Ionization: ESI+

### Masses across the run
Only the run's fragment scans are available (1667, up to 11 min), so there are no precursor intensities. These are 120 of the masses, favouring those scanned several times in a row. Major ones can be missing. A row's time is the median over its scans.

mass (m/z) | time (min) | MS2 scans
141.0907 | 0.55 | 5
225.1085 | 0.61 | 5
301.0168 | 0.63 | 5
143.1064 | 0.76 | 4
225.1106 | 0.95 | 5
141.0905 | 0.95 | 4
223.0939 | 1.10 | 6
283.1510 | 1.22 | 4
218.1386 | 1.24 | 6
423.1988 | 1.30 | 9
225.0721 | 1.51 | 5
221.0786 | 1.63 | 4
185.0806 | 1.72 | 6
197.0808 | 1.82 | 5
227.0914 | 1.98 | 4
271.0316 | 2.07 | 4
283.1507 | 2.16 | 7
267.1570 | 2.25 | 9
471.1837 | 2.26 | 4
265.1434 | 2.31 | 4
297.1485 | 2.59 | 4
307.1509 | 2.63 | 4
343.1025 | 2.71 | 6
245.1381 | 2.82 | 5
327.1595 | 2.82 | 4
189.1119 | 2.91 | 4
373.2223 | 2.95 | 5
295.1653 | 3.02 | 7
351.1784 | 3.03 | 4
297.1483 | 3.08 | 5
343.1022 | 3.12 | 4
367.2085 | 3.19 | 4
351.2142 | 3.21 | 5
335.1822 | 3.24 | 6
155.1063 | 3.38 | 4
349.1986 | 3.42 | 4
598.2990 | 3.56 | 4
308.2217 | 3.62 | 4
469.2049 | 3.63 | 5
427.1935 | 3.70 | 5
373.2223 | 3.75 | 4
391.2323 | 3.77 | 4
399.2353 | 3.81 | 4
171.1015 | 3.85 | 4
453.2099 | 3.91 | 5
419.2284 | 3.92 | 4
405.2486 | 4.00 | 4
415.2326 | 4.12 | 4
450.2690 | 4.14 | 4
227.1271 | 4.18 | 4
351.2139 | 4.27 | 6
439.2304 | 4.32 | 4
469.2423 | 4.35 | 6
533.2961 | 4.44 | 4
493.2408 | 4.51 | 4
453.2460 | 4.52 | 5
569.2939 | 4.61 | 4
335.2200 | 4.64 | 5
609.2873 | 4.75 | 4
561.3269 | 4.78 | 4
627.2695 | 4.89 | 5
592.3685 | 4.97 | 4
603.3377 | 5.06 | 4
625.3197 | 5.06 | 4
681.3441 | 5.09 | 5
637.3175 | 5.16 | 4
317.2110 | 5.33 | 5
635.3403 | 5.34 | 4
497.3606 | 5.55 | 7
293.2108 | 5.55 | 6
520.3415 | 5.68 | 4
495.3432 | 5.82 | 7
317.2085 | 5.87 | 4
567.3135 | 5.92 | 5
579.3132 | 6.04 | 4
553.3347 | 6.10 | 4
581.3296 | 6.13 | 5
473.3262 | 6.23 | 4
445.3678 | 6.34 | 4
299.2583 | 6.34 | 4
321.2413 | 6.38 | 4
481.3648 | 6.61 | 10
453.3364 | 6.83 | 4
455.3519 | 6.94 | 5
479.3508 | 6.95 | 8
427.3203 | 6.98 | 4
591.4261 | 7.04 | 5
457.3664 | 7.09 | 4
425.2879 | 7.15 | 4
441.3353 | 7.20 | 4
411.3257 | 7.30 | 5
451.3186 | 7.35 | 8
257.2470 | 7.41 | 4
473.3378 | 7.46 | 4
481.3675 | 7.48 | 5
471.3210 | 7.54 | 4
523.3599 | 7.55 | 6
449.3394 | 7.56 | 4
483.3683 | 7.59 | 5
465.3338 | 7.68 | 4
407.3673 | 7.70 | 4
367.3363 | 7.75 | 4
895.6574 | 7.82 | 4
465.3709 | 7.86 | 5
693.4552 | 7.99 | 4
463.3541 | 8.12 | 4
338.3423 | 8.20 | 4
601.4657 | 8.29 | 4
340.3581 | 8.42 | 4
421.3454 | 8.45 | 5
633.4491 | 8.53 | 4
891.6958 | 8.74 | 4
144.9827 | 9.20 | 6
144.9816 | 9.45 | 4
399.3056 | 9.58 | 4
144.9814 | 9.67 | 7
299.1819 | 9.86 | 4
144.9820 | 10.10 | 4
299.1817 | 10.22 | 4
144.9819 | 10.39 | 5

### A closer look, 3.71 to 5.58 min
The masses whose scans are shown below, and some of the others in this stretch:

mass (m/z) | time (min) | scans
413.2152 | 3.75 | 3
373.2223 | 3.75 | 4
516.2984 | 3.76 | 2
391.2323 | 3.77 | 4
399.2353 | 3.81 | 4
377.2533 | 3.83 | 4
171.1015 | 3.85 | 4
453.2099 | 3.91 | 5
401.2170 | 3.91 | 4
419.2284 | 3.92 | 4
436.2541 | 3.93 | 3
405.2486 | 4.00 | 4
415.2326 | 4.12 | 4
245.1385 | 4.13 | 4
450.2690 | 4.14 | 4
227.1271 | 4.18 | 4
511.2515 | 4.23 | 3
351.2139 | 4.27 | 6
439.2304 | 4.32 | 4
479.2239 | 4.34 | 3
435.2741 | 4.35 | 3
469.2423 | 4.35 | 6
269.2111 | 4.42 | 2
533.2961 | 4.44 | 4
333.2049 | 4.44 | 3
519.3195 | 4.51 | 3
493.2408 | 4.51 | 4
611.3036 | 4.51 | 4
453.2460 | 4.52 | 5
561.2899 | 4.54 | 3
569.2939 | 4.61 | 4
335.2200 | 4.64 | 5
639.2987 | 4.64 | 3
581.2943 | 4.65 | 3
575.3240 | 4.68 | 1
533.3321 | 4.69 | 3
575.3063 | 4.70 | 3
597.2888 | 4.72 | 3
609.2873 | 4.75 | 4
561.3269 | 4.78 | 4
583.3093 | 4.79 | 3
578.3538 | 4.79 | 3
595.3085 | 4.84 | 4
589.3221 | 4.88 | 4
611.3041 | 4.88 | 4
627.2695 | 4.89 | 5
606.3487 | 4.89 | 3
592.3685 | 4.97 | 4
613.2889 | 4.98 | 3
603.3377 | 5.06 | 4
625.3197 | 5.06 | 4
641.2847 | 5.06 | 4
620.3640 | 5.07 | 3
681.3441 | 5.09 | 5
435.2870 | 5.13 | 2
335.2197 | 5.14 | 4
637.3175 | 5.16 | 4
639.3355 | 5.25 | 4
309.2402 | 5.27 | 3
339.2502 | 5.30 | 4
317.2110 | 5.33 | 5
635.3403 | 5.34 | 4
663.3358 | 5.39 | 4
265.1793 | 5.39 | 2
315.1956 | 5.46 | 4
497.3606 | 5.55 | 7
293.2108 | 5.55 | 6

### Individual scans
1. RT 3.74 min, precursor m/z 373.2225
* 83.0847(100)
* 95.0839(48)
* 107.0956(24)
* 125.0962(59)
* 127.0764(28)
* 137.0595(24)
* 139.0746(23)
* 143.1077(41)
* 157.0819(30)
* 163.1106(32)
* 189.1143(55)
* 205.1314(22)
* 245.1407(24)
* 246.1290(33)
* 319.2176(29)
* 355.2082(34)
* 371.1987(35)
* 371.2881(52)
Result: Small ions: 125.0962 C8H13O+, 83.0847 C6H11+. No formula scored well. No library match.

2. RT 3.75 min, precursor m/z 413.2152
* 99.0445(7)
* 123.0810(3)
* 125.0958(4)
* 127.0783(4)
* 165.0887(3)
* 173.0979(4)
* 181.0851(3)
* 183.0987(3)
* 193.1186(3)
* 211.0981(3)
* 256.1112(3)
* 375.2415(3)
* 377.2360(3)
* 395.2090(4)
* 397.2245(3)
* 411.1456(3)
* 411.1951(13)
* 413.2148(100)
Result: Tentative composition C21H33O8+. A better scan would help confirm this.

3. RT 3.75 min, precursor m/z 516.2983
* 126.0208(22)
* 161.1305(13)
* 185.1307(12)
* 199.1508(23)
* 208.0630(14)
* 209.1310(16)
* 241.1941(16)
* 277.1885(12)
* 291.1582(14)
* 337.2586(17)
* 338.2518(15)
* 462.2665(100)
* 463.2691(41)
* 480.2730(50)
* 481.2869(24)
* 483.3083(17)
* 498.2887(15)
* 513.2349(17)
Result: Assigned product ions: 462.2665 C26H40NO4S+, 337.2586 C17H37O6+, 199.1508 C12H23S+, 126.0208 C2H8NO3S+. The ion is C26H46NO7S+.

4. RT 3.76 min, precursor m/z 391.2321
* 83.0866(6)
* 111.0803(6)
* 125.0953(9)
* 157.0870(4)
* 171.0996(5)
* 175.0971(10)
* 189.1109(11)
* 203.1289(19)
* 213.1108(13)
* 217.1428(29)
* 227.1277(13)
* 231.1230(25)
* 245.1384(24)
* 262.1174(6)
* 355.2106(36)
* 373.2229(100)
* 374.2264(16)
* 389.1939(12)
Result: Losses from the precursor: 2 H2O to 355.2106. Tentative composition C19H35O8+.

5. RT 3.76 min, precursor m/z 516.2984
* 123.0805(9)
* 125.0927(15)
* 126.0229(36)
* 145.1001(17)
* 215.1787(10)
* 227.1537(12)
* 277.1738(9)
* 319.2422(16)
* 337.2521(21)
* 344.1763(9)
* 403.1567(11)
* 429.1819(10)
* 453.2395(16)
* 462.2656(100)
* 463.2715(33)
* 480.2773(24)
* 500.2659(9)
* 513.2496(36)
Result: Losses from the precursor: 2 H2O to 480.2773, 3 H2O to 462.2656. Likely formula C26H45NO7S ([M+H]+, ion C26H46NO7S+).
Structure candidates for C26H45NO7S [M+H]+, most likely first: taurohyocholic acid, CC(CCC(=O)NCCS(=O)(=O)O)C1CCC2C3C(O)C(O)C4CC(O)CCC4(C)C3CCC12C (0.21); CC(CCC(=O)NCCS(=O)(=O)O)C1CCC2C3(O)CCC4CC(O)CCC4(C)C3CC(O)C12C (0.05); not listed (0.74)

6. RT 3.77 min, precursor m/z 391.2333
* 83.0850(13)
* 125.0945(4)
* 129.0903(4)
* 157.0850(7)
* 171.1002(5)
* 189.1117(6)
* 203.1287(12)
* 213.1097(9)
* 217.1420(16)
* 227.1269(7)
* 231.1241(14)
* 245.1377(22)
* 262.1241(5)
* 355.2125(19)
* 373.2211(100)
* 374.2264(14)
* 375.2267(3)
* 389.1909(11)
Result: Losses from the precursor: H2O to 373.2211, 2 H2O to 355.2125. Peaks explained: 373.2211 C19H33O7+, 355.2125 C19H31O6+, 245.1377 C12H21O5+. Tentative composition C19H35O8+.

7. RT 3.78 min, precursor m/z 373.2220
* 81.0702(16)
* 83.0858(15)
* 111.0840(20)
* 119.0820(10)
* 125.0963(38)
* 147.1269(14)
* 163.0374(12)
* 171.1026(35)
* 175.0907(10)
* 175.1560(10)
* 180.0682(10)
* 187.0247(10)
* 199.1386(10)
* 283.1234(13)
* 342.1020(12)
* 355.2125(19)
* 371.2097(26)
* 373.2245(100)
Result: Small ions: 125.0963 C8H13O+, 83.0858 C6H11+, 81.0702 C6H9+. No formula scored well. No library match.

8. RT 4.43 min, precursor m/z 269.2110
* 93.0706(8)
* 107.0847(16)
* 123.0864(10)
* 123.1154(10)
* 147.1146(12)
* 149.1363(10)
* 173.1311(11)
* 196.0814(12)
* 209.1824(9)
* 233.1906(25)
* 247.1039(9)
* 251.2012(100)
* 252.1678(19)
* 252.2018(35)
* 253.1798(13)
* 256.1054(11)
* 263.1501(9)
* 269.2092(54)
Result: Fragments: 253.1798 C15H25O3+, 251.2012 C16H27O2+, 233.1906 C16H25O+, 107.0847 C8H11+. The ion is C16H29O3+.

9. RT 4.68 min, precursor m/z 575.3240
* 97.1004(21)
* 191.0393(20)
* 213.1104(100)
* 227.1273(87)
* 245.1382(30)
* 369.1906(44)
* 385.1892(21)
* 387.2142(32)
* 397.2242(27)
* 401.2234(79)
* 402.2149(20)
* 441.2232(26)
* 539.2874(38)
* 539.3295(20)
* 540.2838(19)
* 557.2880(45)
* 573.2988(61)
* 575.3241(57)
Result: Small ions: 97.1004 C7H13+. No formula scored well. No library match.

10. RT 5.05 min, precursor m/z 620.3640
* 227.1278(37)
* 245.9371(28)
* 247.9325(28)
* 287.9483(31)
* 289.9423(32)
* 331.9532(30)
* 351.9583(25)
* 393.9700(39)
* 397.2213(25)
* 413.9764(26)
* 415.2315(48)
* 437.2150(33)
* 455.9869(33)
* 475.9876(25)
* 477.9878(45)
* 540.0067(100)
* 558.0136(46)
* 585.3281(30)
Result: Losses from the precursor: H2O + NH3 to 585.3281. The ion is C30H54NO12+. A better scan would help confirm this. Much of the strong signal is not assigned to this ion.

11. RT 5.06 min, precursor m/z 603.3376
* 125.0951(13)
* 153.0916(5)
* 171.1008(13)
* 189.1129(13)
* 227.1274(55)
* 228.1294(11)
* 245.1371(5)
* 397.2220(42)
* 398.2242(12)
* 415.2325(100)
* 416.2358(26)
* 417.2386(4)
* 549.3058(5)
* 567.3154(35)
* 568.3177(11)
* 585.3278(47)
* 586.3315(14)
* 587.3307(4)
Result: Losses from the precursor: H2O to 585.3278, 2 H2O to 567.3154. Fragment formulas: 585.3278 C30H49O11+, 567.3154 C30H47O10+, 415.2325 C21H35O8+, 397.2220 C21H33O7+, 227.1274 C12H19O4+, 171.1008 C9H15O3+. Tentative composition C30H51O12+.

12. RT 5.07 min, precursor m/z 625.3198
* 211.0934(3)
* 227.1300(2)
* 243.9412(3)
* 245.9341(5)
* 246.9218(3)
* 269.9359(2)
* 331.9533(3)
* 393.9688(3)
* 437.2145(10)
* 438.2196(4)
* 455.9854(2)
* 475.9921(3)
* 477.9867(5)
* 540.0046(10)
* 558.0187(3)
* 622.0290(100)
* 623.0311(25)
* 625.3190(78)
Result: Tentative composition C30H50NaO12+. Another ion of the same compound would help confirm this. Much of the strong signal is not assigned to this ion.

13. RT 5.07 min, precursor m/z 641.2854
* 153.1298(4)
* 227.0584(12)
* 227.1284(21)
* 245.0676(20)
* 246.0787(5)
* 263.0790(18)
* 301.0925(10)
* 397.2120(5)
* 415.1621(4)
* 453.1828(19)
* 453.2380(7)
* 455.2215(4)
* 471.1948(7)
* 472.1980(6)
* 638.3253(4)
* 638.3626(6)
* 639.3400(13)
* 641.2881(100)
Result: No formula scored well. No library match.

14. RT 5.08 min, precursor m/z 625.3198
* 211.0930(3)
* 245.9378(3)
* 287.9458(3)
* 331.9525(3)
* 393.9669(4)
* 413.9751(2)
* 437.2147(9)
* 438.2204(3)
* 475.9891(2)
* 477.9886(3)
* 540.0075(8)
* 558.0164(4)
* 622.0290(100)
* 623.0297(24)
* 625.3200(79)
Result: Tentative composition C30H50NaO12+. Another ion of the same compound would help confirm this. Much of the strong signal is not assigned to this ion.

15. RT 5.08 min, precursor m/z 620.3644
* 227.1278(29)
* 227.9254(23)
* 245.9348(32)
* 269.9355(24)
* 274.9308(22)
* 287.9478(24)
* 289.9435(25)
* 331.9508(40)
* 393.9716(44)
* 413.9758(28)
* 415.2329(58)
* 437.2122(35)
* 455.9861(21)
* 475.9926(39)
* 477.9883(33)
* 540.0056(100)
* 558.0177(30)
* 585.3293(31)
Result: The ion is C30H54NO12+. A better scan would help confirm this. Much of the strong signal is not assigned to this ion.

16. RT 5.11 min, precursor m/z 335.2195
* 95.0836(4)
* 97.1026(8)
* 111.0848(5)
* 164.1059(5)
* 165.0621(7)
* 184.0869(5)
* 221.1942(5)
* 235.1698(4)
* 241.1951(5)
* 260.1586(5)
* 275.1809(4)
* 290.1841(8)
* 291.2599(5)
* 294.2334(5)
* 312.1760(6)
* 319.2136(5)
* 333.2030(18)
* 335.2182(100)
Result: Tentative composition C18H32NaO4+.

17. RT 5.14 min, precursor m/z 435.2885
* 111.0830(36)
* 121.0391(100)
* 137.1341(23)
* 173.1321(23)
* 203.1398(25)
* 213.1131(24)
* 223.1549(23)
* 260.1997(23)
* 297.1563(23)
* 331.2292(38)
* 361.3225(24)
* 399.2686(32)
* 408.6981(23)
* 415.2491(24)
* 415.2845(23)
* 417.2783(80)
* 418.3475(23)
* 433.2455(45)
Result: Losses from the precursor: H2O to 417.2783. Small ions: 173.1321 C13H17+. No formula scored well. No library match.

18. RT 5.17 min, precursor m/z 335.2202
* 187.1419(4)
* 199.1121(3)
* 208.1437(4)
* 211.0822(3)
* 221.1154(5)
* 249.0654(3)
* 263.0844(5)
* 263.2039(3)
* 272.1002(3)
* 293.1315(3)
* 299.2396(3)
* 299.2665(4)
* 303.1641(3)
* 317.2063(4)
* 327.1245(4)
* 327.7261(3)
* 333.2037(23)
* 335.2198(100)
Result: Tentative composition C18H32NaO4+. A better scan would help confirm this.

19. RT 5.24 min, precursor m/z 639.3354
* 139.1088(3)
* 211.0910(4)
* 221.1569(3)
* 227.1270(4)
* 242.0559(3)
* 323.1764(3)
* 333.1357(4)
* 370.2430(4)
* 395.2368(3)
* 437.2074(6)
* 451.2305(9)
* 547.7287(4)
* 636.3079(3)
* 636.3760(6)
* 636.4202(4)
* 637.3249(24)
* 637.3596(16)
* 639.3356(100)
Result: Tentative composition C31H52NaO12+. A better scan would help confirm this.

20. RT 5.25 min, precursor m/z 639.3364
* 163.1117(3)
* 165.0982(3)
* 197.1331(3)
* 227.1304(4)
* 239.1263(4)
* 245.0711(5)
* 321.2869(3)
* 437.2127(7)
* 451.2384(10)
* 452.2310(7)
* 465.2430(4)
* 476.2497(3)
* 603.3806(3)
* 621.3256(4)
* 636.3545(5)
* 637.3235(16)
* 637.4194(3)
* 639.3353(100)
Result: Losses from the precursor: H2O to 621.3256. Tentative composition C31H52NaO12+. A better scan would help confirm this.

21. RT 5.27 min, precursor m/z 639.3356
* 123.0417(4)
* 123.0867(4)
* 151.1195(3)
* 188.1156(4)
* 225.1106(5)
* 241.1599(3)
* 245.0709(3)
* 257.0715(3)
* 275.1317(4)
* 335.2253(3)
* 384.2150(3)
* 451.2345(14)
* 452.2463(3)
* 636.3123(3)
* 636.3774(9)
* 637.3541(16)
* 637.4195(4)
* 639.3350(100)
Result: Tentative composition C31H52NaO12+. A better scan would help confirm this.

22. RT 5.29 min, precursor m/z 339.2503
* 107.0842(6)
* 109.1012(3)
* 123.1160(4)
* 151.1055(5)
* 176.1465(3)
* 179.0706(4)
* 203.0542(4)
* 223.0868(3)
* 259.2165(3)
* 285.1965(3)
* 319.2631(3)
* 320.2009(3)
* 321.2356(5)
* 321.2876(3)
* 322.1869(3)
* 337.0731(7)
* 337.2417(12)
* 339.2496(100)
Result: Tentative composition C18H36NaO4+. A better scan would help confirm this.

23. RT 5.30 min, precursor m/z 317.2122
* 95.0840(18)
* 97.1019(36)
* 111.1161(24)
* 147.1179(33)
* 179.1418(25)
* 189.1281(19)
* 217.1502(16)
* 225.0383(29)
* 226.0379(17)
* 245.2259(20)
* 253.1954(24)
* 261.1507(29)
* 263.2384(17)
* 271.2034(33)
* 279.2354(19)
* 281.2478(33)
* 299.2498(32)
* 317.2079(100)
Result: Losses from the precursor: CH2O2 + H2O to 253.1954. Small ions: 111.1161 C8H15+. No formula scored well. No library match.

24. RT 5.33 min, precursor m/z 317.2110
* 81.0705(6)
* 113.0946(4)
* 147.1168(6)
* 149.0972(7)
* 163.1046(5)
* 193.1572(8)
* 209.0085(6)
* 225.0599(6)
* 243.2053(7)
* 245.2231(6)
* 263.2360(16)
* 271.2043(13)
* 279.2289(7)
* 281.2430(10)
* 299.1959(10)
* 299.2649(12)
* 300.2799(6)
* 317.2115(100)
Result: Losses from the precursor: CH2O2 to 271.2043. The ion is C20H29O3+.

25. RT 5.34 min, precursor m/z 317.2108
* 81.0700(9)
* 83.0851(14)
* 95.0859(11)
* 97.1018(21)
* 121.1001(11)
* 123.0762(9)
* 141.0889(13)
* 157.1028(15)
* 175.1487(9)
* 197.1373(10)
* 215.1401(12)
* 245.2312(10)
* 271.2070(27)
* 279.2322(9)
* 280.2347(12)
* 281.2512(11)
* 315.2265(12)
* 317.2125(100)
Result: Small ions: 95.0859 C7H11+, 83.0851 C6H11+, 81.0700 C6H9+. No formula scored well. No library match.

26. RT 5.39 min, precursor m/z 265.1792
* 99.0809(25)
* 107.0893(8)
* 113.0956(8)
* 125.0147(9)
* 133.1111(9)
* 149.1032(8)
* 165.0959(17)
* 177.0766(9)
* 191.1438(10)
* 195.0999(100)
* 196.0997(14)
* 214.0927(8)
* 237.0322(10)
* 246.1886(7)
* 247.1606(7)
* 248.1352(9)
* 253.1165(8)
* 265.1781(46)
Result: The ion is C16H25O3+. A better scan would help confirm this.

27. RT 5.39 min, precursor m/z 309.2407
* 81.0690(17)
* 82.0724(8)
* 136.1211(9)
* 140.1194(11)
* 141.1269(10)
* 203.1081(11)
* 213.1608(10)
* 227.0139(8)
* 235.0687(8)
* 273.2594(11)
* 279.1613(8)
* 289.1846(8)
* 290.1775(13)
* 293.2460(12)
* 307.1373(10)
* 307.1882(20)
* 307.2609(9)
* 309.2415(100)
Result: Small ions: 81.0690 C6H9+. No formula scored well. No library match.

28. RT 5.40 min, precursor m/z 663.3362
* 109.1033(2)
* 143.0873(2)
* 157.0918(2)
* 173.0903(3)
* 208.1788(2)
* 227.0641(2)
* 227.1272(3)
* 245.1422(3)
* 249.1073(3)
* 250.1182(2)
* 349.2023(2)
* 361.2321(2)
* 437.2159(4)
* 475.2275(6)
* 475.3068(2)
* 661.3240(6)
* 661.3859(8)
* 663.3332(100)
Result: Tentative composition C33H52NaO12+. A better scan would help confirm this.

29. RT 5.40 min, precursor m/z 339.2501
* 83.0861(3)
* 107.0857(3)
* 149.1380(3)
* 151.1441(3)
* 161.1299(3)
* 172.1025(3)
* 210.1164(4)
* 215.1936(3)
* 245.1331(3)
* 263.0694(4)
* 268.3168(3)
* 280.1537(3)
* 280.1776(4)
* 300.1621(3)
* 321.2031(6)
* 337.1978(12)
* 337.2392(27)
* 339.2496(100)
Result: Tentative composition C18H36NaO4+. A better scan would help confirm this.

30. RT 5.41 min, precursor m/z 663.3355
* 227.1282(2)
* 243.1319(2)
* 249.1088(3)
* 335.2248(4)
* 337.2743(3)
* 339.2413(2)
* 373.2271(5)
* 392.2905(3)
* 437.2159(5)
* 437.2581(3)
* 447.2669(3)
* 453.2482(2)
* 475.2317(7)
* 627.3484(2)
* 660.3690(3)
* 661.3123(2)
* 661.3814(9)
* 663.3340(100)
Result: Tentative composition C33H52NaO12+. A better scan would help confirm this.

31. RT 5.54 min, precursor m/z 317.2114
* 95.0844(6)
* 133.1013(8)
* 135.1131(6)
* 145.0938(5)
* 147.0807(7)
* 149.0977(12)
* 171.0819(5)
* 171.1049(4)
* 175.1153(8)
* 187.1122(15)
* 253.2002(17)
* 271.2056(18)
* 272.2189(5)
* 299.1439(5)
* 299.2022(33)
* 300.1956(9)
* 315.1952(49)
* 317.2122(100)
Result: Losses from the precursor: CH2O2 to 271.2056. Likely formula C20H28O3 ([M+H]+, ion C20H29O3+).

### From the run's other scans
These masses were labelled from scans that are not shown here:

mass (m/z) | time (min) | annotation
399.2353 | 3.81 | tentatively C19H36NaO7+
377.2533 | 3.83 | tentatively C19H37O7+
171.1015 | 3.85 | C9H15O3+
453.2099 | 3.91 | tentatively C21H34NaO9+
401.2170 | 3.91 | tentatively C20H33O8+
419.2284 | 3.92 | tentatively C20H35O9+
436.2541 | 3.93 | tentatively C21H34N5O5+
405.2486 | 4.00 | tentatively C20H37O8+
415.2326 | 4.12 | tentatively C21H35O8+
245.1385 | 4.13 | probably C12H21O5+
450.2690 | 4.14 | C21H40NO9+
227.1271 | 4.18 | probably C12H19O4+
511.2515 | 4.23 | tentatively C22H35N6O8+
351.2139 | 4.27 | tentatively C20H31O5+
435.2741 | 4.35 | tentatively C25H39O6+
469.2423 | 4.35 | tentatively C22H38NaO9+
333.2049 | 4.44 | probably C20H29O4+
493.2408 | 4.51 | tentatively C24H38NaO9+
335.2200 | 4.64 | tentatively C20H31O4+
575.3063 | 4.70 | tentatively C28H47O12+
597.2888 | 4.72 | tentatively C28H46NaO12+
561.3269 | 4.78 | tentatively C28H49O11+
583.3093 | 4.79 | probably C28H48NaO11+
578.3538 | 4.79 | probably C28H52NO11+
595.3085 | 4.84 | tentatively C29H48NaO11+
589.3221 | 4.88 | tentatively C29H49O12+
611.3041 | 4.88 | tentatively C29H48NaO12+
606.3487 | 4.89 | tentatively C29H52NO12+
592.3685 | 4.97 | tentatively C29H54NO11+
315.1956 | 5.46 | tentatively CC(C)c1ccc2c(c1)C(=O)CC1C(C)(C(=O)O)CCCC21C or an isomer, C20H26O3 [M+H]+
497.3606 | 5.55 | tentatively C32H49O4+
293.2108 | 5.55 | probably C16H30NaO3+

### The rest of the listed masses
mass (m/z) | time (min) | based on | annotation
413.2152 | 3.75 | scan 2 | tentatively C21H33O8+
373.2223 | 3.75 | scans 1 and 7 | unassigned
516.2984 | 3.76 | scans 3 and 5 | probably C26H45NO7S [M+H]+
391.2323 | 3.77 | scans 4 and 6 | tentatively C19H35O8+
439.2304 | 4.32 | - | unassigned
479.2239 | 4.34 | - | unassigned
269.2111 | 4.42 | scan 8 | C16H29O3+
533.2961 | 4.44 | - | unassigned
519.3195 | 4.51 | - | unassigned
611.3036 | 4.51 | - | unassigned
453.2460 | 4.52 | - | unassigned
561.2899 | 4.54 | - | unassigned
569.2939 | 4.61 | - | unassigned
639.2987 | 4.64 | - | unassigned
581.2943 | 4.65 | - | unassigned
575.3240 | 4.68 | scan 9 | unassigned
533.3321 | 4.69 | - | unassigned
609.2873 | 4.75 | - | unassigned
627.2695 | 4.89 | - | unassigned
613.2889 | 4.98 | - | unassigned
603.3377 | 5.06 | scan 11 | tentatively C30H51O12+
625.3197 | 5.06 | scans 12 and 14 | tentatively C30H50NaO12+ (the spectrum may be mixed)
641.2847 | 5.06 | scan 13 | unassigned
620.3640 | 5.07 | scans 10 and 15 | probably C30H54NO12+ (the spectrum may be mixed)
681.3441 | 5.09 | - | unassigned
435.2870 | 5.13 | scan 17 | unassigned
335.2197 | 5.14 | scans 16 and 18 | tentatively C18H32NaO4+
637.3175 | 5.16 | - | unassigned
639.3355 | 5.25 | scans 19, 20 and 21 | tentatively C31H52NaO12+
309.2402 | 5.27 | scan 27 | unassigned
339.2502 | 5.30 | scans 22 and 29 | tentatively C18H36NaO4+
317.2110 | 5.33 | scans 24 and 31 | probably C20H28O3 [M+H]+
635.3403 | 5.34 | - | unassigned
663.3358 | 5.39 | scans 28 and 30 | tentatively C33H52NaO12+
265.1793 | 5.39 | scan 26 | probably C16H25O3+